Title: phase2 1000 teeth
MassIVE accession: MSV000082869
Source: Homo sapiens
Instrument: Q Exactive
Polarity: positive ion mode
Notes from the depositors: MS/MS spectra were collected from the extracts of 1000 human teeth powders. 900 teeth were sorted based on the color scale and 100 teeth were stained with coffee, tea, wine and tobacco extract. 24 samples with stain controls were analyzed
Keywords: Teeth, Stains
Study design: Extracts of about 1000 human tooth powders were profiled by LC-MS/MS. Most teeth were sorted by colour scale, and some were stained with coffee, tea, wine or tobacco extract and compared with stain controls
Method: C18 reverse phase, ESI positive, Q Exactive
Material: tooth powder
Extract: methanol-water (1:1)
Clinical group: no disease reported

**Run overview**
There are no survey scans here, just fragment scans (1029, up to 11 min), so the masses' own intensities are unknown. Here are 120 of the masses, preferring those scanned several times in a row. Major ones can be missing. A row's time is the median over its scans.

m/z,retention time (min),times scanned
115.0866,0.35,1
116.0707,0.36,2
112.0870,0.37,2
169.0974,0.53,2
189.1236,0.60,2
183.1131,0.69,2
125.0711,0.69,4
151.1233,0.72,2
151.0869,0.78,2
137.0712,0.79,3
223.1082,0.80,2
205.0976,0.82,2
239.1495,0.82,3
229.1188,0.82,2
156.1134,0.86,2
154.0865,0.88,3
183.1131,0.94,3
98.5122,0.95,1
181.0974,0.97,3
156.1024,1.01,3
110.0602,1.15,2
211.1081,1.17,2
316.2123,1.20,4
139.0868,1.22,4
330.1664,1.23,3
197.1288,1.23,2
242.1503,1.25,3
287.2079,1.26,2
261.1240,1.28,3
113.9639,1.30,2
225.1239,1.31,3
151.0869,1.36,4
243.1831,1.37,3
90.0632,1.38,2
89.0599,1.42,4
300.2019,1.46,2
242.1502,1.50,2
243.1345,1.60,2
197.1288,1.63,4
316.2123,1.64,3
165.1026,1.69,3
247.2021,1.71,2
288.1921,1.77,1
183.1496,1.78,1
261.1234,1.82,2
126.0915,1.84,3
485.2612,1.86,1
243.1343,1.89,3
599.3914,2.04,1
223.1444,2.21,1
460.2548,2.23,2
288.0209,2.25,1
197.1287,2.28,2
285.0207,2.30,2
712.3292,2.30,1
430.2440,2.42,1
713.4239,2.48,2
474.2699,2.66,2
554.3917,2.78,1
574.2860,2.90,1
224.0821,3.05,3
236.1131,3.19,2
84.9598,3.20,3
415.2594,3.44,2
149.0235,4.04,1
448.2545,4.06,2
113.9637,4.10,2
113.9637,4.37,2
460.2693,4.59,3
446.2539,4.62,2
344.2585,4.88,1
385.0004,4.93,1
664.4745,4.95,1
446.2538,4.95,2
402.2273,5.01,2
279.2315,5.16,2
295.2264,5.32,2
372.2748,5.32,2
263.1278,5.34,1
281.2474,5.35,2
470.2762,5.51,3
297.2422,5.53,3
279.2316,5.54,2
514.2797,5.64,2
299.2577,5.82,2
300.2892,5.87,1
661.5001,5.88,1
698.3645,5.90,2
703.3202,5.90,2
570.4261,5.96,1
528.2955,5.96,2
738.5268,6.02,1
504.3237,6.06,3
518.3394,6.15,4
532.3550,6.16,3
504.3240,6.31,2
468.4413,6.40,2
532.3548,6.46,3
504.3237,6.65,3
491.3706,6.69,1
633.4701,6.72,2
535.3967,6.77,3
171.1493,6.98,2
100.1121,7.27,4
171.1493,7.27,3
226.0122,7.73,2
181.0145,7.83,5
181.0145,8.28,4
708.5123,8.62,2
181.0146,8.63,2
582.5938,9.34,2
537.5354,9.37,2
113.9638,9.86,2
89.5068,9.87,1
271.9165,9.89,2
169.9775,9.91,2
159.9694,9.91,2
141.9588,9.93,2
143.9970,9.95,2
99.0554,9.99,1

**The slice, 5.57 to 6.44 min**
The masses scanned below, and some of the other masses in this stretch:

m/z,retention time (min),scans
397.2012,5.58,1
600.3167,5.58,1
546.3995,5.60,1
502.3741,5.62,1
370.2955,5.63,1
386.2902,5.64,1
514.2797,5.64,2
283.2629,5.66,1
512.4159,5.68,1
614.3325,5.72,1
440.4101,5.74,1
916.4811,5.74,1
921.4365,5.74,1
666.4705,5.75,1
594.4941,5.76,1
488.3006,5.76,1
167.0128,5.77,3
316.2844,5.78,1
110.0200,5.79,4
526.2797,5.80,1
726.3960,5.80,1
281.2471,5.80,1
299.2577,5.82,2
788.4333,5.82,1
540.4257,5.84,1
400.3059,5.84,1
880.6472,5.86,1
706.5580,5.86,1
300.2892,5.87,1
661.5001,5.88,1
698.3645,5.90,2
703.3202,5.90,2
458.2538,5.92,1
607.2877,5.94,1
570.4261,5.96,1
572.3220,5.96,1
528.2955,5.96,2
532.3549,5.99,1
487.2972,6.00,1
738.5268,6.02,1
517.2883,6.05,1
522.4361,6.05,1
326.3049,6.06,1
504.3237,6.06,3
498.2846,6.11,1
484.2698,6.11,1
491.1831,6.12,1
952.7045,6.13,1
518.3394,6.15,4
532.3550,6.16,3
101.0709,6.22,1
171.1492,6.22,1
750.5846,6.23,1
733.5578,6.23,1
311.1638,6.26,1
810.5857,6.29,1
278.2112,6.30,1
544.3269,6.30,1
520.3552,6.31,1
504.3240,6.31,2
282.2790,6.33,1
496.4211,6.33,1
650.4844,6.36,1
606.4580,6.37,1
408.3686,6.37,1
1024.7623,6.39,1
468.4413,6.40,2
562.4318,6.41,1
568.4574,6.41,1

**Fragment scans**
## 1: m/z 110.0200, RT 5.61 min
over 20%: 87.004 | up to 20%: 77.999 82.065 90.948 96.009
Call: Reads as inorganic or metal-containing ion. This scan alone may not settle the call.

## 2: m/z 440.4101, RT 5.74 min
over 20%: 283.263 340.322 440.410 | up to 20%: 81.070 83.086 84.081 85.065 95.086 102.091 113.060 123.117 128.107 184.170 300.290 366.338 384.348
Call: Ion C27H54NO3+, likely [M+H]+ of C27H53NO3; structure open. Likely class: Fatty Acyls.
Structure candidates for C27H53NO3 [M+H]+, most likely first: CCCCCCCCCCCCCCCC(=O)OCCN1C(C)(C)CC(O)CC1(C)C (in silico), p=20%; something else, p=80%
Peak assignments: 440.410 = precursor; 340.322 = C21H42NO2+; 300.290 = C18H38NO2+; 283.263 = C18H35O2+; 123.117 = C9H15+; 102.091 = C5H12NO+; 85.065 = C5H9O+

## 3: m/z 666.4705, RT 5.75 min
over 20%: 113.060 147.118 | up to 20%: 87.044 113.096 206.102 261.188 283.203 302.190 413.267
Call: Ranked ion formulas (unconfirmed): C34H69NO9P+, score 0.74. If right, neutral C34H68NO9P, [M+H]+. Under C34H69NO9P+: fragments: 113.096 C7H13O+, 113.060 C6H9O2+, 87.044 C4H7O2+.

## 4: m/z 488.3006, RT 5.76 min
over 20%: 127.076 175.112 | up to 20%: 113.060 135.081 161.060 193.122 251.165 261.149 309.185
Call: Ion C28H42NO6+, likely [M+NH4]+ of C28H38O6; structure open. Likely class: Benzene and substituted derivatives.
Peak assignments: 309.185 = C21H25O2+; 261.149 = C16H21O3+; 251.165 = C15H23O3+; 175.112 = C12H15O+; 135.081 = C9H11O+; 127.076 = C7H11O2+; 113.060 = C6H9O2+

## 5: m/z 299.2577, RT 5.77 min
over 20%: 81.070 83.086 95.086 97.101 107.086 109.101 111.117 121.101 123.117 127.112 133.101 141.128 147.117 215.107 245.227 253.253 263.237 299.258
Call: Composition C18H35O3+; not identified further.
Peak assignments: 299.258 = precursor; 263.237 = C18H31O+ (2 H2O lost); 253.253 = C17H33O+ (CH2O2 lost); 245.227 = C18H29+ (3 H2O lost); 147.117 = C11H15+; 141.128 = C9H17O+; 133.101 = C10H13+; 127.112 = C8H15O+; 123.117 = C9H15+; 121.101 = C9H13+; 111.117 = C8H15+; 109.101 = C8H13+; 107.086 = C8H11+; 97.101 = C7H13+; 95.086 = C7H11+; 83.086 = C6H11+; 81.070 = C6H9+

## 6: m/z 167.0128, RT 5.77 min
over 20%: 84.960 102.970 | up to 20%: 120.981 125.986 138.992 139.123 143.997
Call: Reads as inorganic or metal-containing ion.

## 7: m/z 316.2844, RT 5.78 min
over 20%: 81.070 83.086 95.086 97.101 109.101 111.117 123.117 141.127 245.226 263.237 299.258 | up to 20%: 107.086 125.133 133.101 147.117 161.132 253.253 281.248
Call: Composition C18H38NO3+; not identified further. Likely class: Fatty Acyls.
Peak assignments: 299.258 = C18H35O3+ (NH3 lost); 281.248 = C18H33O2+ (H2O + NH3 lost); 263.237 = C18H31O+ (2 H2O + NH3 lost); 253.253 = C17H33O+ (CH5NO2 lost); 245.226 = C18H29+; 161.132 = C12H17+; 147.117 = C11H15+; 141.127 = C9H17O+; 133.101 = C10H13+; 125.133 = C9H17+; 123.117 = C9H15+; 111.117 = C8H15+; 109.101 = C8H13+; 107.086 = C8H11+; 97.101 = C7H13+; 95.086 = C7H11+; 83.086 = C6H11+; 81.070 = C6H9+

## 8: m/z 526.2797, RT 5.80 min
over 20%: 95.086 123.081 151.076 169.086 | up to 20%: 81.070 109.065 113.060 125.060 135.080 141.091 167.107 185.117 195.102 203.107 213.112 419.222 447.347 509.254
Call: Tentative composition C30H40NO7+. This ion alone may not settle the call.
Peak assignments: 213.112 = C11H17O4+; 203.107 = C13H15O2+; 195.102 = C11H15O3+; 185.117 = C10H17O3+; 169.086 = C9H13O3+; 167.107 = C10H15O2+; 151.076 = C9H11O2+; 141.091 = C8H13O2+; 123.081 = C8H11O+; 113.060 = C6H9O2+; 109.065 = C7H9O+; 95.086 = C7H11+

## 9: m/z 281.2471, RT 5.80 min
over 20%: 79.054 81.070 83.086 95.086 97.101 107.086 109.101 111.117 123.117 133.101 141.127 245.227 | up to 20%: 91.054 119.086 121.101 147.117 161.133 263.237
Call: Composition C18H33O2+; not identified further.
Peak assignments: 263.237 = C18H31O+ (H2O lost); 245.227 = C18H29+ (2 H2O lost); 147.117 = C11H15+; 141.127 = C9H17O+; 133.101 = C10H13+; 123.117 = C9H15+; 121.101 = C9H13+; 119.086 = C9H11+; 111.117 = C8H15+; 109.101 = C8H13+; 107.086 = C8H11+; 97.101 = C7H13+; 95.086 = C7H11+; 91.054 = C7H7+; 83.086 = C6H11+; 81.070 = C6H9+; 79.054 = C6H7+

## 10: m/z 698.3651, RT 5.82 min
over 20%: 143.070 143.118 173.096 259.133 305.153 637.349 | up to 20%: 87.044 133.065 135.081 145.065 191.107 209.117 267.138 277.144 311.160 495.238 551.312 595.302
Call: Tentative composition C37H52N3O10+.
Peak assignments: 637.349 = C36H49N2O8+ (CH3NO2 lost); 595.302 = C33H43N2O8+; 551.312 = C32H43N2O6+; 495.238 = C29H35O7+; 305.153 = C21H21O2+; 277.144 = C16H21O4+; 267.138 = C18H19O2+; 259.133 = C16H19O3+; 191.107 = C12H15O2+; 173.096 = C12H13O+; 145.065 = C10H9O+; 143.118 = C7H15N2O+; 143.070 = C7H11O3+; 135.081 = C9H11O+; 87.044 = C4H7O2+

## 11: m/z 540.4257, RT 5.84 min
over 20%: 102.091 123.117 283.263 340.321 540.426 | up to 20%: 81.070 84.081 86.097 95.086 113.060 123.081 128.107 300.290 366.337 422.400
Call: Composition C31H58NO6+; not identified further. Likely class: Fatty Acyls.
Peak assignments: 540.426 = precursor; 340.321 = C21H42NO2+; 283.263 = C18H35O2+; 123.117 = C9H15+; 102.091 = C5H12NO+; 84.081 = C5H10N+; 81.070 = C6H9+

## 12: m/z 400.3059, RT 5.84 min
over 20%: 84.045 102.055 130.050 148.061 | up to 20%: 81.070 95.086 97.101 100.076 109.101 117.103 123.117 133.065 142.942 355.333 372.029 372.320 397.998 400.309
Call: Level 2: C22H41NO5 | [M+H]+ | C(CCCCCCC)CCCCCCCCC(=O)NC(CCC(=O)O)C(=O)O Chain isomers are possible.
Peak assignments: 400.309 = precursor; 148.061 = C5H10NO4+; 130.050 = C5H8NO3+; 123.117 = C9H15+; 109.101 = C8H13+; 102.055 = C4H8NO2+; 97.101 = C7H13+; 95.086 = C7H11+; 84.045 = C4H6NO+; 81.070 = C6H9+

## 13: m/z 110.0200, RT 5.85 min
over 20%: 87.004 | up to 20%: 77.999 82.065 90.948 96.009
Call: Reads as inorganic or metal-containing ion.

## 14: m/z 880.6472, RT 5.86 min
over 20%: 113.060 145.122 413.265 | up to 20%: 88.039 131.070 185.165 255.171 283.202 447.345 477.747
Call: Tentative composition C43H92NO16+. What was isolated is the M+2 isotope of that ion.

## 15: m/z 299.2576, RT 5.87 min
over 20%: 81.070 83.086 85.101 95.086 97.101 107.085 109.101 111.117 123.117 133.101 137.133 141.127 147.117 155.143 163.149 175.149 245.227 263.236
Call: Composition C18H35O3+; not identified further.
Peak assignments: 263.236 = C18H31O+ (2 H2O lost); 245.227 = C18H29+ (3 H2O lost); 163.149 = C12H19+; 155.143 = C10H19O+; 147.117 = C11H15+; 141.127 = C9H17O+; 137.133 = C10H17+; 133.101 = C10H13+; 123.117 = C9H15+; 111.117 = C8H15+; 109.101 = C8H13+; 107.085 = C8H11+; 97.101 = C7H13+; 95.086 = C7H11+; 85.101 = C6H13+; 83.086 = C6H11+; 81.070 = C6H9+

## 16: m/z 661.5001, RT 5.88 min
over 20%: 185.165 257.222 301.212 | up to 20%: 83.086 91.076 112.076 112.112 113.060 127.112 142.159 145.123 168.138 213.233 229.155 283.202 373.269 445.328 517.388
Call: Fragments with one fitting formula: 91.076 C4H11O2+. Ranked ion formulas (unconfirmed): C35H69N2O9+, score 0.39.

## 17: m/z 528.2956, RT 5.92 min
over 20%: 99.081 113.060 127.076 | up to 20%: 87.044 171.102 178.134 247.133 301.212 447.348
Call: Ion C30H42NO7+, likely [M+NH4]+ of C30H38O7; structure open. Likely class: Benzene and substituted derivatives.
Peak assignments: 247.133 = C15H19O3+; 171.102 = C9H15O3+; 127.076 = C7H11O2+; 113.060 = C6H9O2+; 99.081 = C6H11O+

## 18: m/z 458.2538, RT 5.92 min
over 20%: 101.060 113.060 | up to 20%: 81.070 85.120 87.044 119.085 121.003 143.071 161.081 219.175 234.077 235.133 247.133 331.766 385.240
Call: Ion C26H36NO6+, likely [M+NH4]+ of C26H32O6; structure open. Likely class: Benzene and substituted derivatives.
Structure candidates for C26H32O6 [M+NH4]+, most likely first: C=C(C)C(=O)OCCOc1ccc(C(C)(C)c2ccc(OCCOC(=O)CC)cc2)cc1 (in silico), p=12%; C=CC(=O)OC(C)COc1ccc(C(C)(C)c2ccc(OCC(C)OC(C)=O)cc2)cc1 (in silico), p=4%; something else, p=84%
Peak assignments: 235.133 = C14H19O3+; 219.175 = C15H23O+; 161.081 = C7H13O4+; 113.060 = C6H9O2+; 101.060 = C5H9O2+; 87.044 = C4H7O2+

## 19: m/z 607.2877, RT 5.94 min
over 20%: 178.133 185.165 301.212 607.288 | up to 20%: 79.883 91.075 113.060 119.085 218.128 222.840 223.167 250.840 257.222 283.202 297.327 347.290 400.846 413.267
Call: Composition C33H44NaO9+; not identified further. This ion alone may not settle the call.

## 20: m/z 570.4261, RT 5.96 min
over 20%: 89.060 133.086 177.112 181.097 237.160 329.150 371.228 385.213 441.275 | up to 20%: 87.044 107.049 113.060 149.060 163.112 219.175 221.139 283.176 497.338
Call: C34H52N2O4, seen as [M+NH4]+; assigned to Antioxidant 1024, CC(C)(C)c1cc(CCC(=O)NNC(=O)CCc2cc(C(C)(C)C)c(O)c(C(C)(C)C)c2)cc(C(C)(C)C)c1O.
Structure candidates for C34H52N2O4 [M+NH4]+, most likely first: Antioxidant 1024, CC(C)(C)c1cc(CCC(=O)NNC(=O)CCc2cc(C(C)(C)C)c(O)c(C(C)(C)C)c2)cc(C(C)(C)C)c1O, p=92%; something else, p=8%
Peak assignments: 497.338 = C30H45N2O4+ (C4H11N lost); 441.275 = C26H37N2O4+; 385.213 = C22H29N2O4+; 329.150 = C18H21N2O4+; 237.160 = C13H21N2O2+; 219.175 = C15H23O+ from *Cc1cc(C(C)(C)C)c(O)c(C(C)(C)C)c1; 181.097 = C9H13N2O2+; 163.112 = C11H15O+; 149.060 = C9H9O2+; 113.060 = C6H9O2+; 107.049 = C7H7O+ hydroxybenzyl; 87.044 = C4H7O2+

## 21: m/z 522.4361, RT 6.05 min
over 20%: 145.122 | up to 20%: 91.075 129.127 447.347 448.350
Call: Ion C28H60NO7+, likely [M+NH4]+ of C28H56O7; structure open.
Peak assignments: 145.122 = C8H17O2+

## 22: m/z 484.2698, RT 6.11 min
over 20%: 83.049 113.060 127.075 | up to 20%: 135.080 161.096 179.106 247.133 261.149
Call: Ion C28H38NO6+, likely [M+NH4]+ of C28H34O6; structure open. Likely class: Benzene and substituted derivatives.
Structure candidates for C28H34O6 [M+NH4]+, most likely first: C=C(C)C(=O)OCCOc1ccc(C(C)(C)c2ccc(OCCOC(=O)C(C)=CC)cc2)cc1 (in silico), p=19%; something else, p=81%
Peak assignments: 127.075 = C7H11O2+; 113.060 = C6H9O2+; 83.049 = C5H7O+

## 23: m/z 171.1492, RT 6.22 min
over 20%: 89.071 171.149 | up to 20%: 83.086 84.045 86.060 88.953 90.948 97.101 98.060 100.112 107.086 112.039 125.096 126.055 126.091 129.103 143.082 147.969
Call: Ion C9H19N2O+, likely [M+H]+ of C9H18N2O; structure open.
Structure candidates for C9H18N2O [M+H]+, most likely first: 1-Cyclohexyl-3-ethylurea, CCNC(=O)NC1CCCCC1, p=23%; 2-amino-N-cyclohexylpropanamide, CC(N)C(=O)NC1CCCCC1, p=7%; something else, p=70%
Peak assignments: 171.149 = precursor; 125.096 = C8H13O+ (CH6N2 lost); 100.112 = C6H14N+ (C3H5NO lost); 97.101 = C7H13+ (C2H6N2O lost); 89.071 = C3H9N2O+ (C6H10 lost); 83.086 = C6H11+ (C3H8N2O lost)

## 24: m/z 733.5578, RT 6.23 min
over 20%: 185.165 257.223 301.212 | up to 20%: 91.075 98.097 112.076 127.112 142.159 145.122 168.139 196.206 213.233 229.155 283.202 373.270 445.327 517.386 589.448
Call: Fragments with one fitting formula: 91.075 C4H11O2+. Ranked ion formulas (unconfirmed): C39H77N2O10+, score 0.12.

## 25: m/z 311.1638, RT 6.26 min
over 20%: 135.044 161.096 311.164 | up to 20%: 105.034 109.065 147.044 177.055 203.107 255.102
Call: [M+H]+, C20H22O3, C(=O)(CC(=O)c1ccc(C(C)(C)C)cc1)c1ccc(OC)cc1, Avobenzone [level 2]. (Phenylpropanoids and polyketides / Linear 1,3-diarylpropanoids).
Peak assignments: 311.164 = precursor; 255.102 = C16H15O3+ from *c1ccc(C(=O)CC(=O)c2ccc(OC)cc2)cc1; 203.107 = C13H15O2+ from *C(=O)CC(=O)c1ccc(C(C)(C)C)cc1; 177.055 = C10H9O3+ from *C(=O)CC(=O)c1ccc(OC)cc1; 161.096 = C11H13O+ from *C(=O)c1ccc(C(C)(C)C)cc1; 147.044 = C9H7O2+; 135.044 = C8H7O2+ methylenedioxybenzyl or methoxybenzoyl; 105.034 = C7H5O+ benzoyl

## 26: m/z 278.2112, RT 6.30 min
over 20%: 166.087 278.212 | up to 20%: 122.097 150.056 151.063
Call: C17H27NO2, seen as [M+H]+; assigned to 2-Ethylhexyl 4-(dimethylamino)benzoate, CCCCC(CC)COC(=O)c1ccc(N(C)C)cc1. Likely class: Benzene and substituted derivatives.
Structure candidates for C17H27NO2 [M+H]+, most likely first: 2-Ethylhexyl 4-(dimethylamino)benzoate, CCCCC(CC)COC(=O)c1ccc(N(C)C)cc1, p=93%; something else, p=7%
Peak assignments: 278.212 = precursor; 166.087 = C9H12NO2+ from *OC(=O)c1ccc(N(C)C)cc1; 151.063 = C8H9NO2+•

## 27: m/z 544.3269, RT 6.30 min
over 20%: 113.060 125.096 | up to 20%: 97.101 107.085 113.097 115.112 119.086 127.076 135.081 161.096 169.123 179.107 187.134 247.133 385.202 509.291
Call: Ion C31H46NO7+, likely [M+NH4]+ of C31H42O7; structure open. Likely class: Benzene and substituted derivatives.
Peak assignments: 247.133 = C15H19O3+; 187.134 = C10H19O3+; 179.107 = C11H15O2+; 169.123 = C10H17O2+; 161.096 = C11H13O+; 125.096 = C8H13O+; 113.060 = C6H9O2+; 97.101 = C7H13+

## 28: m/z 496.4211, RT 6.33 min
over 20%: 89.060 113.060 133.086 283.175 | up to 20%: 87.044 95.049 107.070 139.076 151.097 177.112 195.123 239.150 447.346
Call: Ion C26H58NO7+, likely [M+NH4]+ of C26H54O7; structure open. Likely class: Organooxygen compounds.
Peak assignments: 283.175 = C12H27O7+; 239.150 = C10H23O6+; 195.123 = C8H19O5+; 113.060 = C6H9O2+

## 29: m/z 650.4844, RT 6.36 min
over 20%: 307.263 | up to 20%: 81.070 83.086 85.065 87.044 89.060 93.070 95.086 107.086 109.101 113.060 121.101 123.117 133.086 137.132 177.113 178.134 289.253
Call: Ion C34H68NO10+, likely [M+NH4]+ of C34H64O10; structure open. Likely class: Fatty Acyls.
Structure candidates for C34H64O10 [M+NH4]+, most likely first: CCCCCC=CCC=CCCCCCCCC(=O)OCCOCCOCCOCCOCCOCCOCCOCCO (in silico), p=19%; something else, p=81%
Peak assignments: 307.263 = C20H35O2+; 109.101 = C8H13+; 95.086 = C7H11+; 81.070 = C6H9+

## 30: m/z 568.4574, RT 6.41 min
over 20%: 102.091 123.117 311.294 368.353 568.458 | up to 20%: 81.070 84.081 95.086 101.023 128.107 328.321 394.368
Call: Composition C33H62NO6+; not identified further. Likely class: Fatty Acyls.
Peak assignments: 568.458 = precursor; 394.368 = C25H48NO2+; 368.353 = C23H46NO2+; 311.294 = C20H39O2+; 123.117 = C9H15+; 102.091 = C5H12NO+; 84.081 = C5H10N+; 81.070 = C6H9+

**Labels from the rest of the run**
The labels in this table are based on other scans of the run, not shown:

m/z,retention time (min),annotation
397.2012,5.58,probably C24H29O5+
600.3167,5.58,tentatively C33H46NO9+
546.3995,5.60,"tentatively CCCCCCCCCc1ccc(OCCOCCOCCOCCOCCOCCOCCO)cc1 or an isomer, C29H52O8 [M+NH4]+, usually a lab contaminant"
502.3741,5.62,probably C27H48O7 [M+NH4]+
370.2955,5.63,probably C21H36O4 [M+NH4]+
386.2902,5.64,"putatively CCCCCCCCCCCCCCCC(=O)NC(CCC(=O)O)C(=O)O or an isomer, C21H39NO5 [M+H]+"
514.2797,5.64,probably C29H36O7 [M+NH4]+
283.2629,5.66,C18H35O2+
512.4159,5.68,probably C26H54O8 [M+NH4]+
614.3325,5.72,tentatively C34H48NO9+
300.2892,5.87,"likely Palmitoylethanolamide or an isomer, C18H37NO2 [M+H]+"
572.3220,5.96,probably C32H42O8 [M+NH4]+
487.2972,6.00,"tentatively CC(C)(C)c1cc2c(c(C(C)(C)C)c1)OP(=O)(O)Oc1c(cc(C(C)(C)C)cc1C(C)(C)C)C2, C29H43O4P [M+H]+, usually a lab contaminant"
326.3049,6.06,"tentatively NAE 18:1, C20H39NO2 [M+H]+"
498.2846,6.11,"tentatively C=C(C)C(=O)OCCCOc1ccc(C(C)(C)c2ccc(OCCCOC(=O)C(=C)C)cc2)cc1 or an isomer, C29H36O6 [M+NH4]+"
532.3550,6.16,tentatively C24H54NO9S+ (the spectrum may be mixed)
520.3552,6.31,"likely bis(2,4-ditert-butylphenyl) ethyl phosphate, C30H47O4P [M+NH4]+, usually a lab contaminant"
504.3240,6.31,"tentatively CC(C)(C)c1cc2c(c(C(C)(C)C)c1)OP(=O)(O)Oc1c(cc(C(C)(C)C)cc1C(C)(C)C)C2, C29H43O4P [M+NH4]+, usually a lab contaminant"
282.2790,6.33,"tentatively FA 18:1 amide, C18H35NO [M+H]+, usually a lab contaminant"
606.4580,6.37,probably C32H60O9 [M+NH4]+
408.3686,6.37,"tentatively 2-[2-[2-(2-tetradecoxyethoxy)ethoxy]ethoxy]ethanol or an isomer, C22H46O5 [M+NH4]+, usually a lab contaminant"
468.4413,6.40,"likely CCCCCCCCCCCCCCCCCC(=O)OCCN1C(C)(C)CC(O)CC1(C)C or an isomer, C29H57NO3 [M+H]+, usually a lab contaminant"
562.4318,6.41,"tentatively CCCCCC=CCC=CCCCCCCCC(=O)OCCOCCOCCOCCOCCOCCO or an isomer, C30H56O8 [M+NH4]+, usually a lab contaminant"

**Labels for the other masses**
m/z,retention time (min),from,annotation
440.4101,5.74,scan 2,probably C27H53NO3 [M+H]+
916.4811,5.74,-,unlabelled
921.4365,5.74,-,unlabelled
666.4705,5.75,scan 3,unlabelled
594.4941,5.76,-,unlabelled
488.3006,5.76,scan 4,probably C28H38O6 [M+NH4]+
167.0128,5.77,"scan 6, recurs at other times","probably an inorganic or metal-containing ion (perhaps background, or a peak's tail)"
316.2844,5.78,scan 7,C18H38NO3+
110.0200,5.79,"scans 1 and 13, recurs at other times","probably an inorganic or metal-containing ion (perhaps background, or a peak's tail)"
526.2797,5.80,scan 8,tentatively C30H40NO7+
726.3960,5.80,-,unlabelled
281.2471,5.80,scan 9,C18H33O2+
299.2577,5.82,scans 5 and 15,C18H35O3+
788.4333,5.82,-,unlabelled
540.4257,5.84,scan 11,C31H58NO6+
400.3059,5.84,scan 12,"putatively CCCCCCCCCCCCCCCCC(=O)NC(CCC(=O)O)C(=O)O or an isomer, C22H41NO5 [M+H]+"
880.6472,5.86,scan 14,perhaps an isotope peak of C43H92NO16+
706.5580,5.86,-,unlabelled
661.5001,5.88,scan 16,unlabelled
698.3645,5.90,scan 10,tentatively C37H52N3O10+
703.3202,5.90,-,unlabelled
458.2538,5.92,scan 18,probably C26H32O6 [M+NH4]+
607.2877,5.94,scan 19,probably C33H44NaO9+
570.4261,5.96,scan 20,"Antioxidant 1024, C34H52N2O4 [M+NH4]+, usually a lab contaminant"
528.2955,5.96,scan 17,probably C30H38O7 [M+NH4]+
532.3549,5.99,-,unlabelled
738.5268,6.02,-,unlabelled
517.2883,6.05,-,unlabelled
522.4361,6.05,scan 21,probably C28H56O7 [M+NH4]+
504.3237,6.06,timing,"probably [M+NH4]+ of the molecule that gives 487.2972 (C29H43O4P), usually a lab contaminant"
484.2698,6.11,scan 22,probably C28H34O6 [M+NH4]+
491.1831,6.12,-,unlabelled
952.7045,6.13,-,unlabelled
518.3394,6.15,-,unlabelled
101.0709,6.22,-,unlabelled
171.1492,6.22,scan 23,probably C9H18N2O [M+H]+
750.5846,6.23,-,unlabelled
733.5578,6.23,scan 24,unlabelled
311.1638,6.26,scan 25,"putatively Avobenzone, C20H22O3 [M+H]+"
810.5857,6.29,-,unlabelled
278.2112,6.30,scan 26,"2-Ethylhexyl 4-(dimethylamino)benzoate, C17H27NO2 [M+H]+"
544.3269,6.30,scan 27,probably C31H42O7 [M+NH4]+
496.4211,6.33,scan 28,probably C26H54O7 [M+NH4]+
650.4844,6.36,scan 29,probably C34H64O10 [M+NH4]+
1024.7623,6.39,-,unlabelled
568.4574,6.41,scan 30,C33H62NO6+

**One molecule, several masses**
- At 6.00 min, 2 masses probably come from one molecule, tentatively CC(C)(C)c1cc2c(c(C(C)(C)C)c1)OP(=O)(O)Oc1c(cc(C(C)(C)C)cc1C(C)(C)C)C2 (C29H43O4P), usually a lab contaminant: 487.2972 [M+H]+ and 504.3237 [M+NH4]+.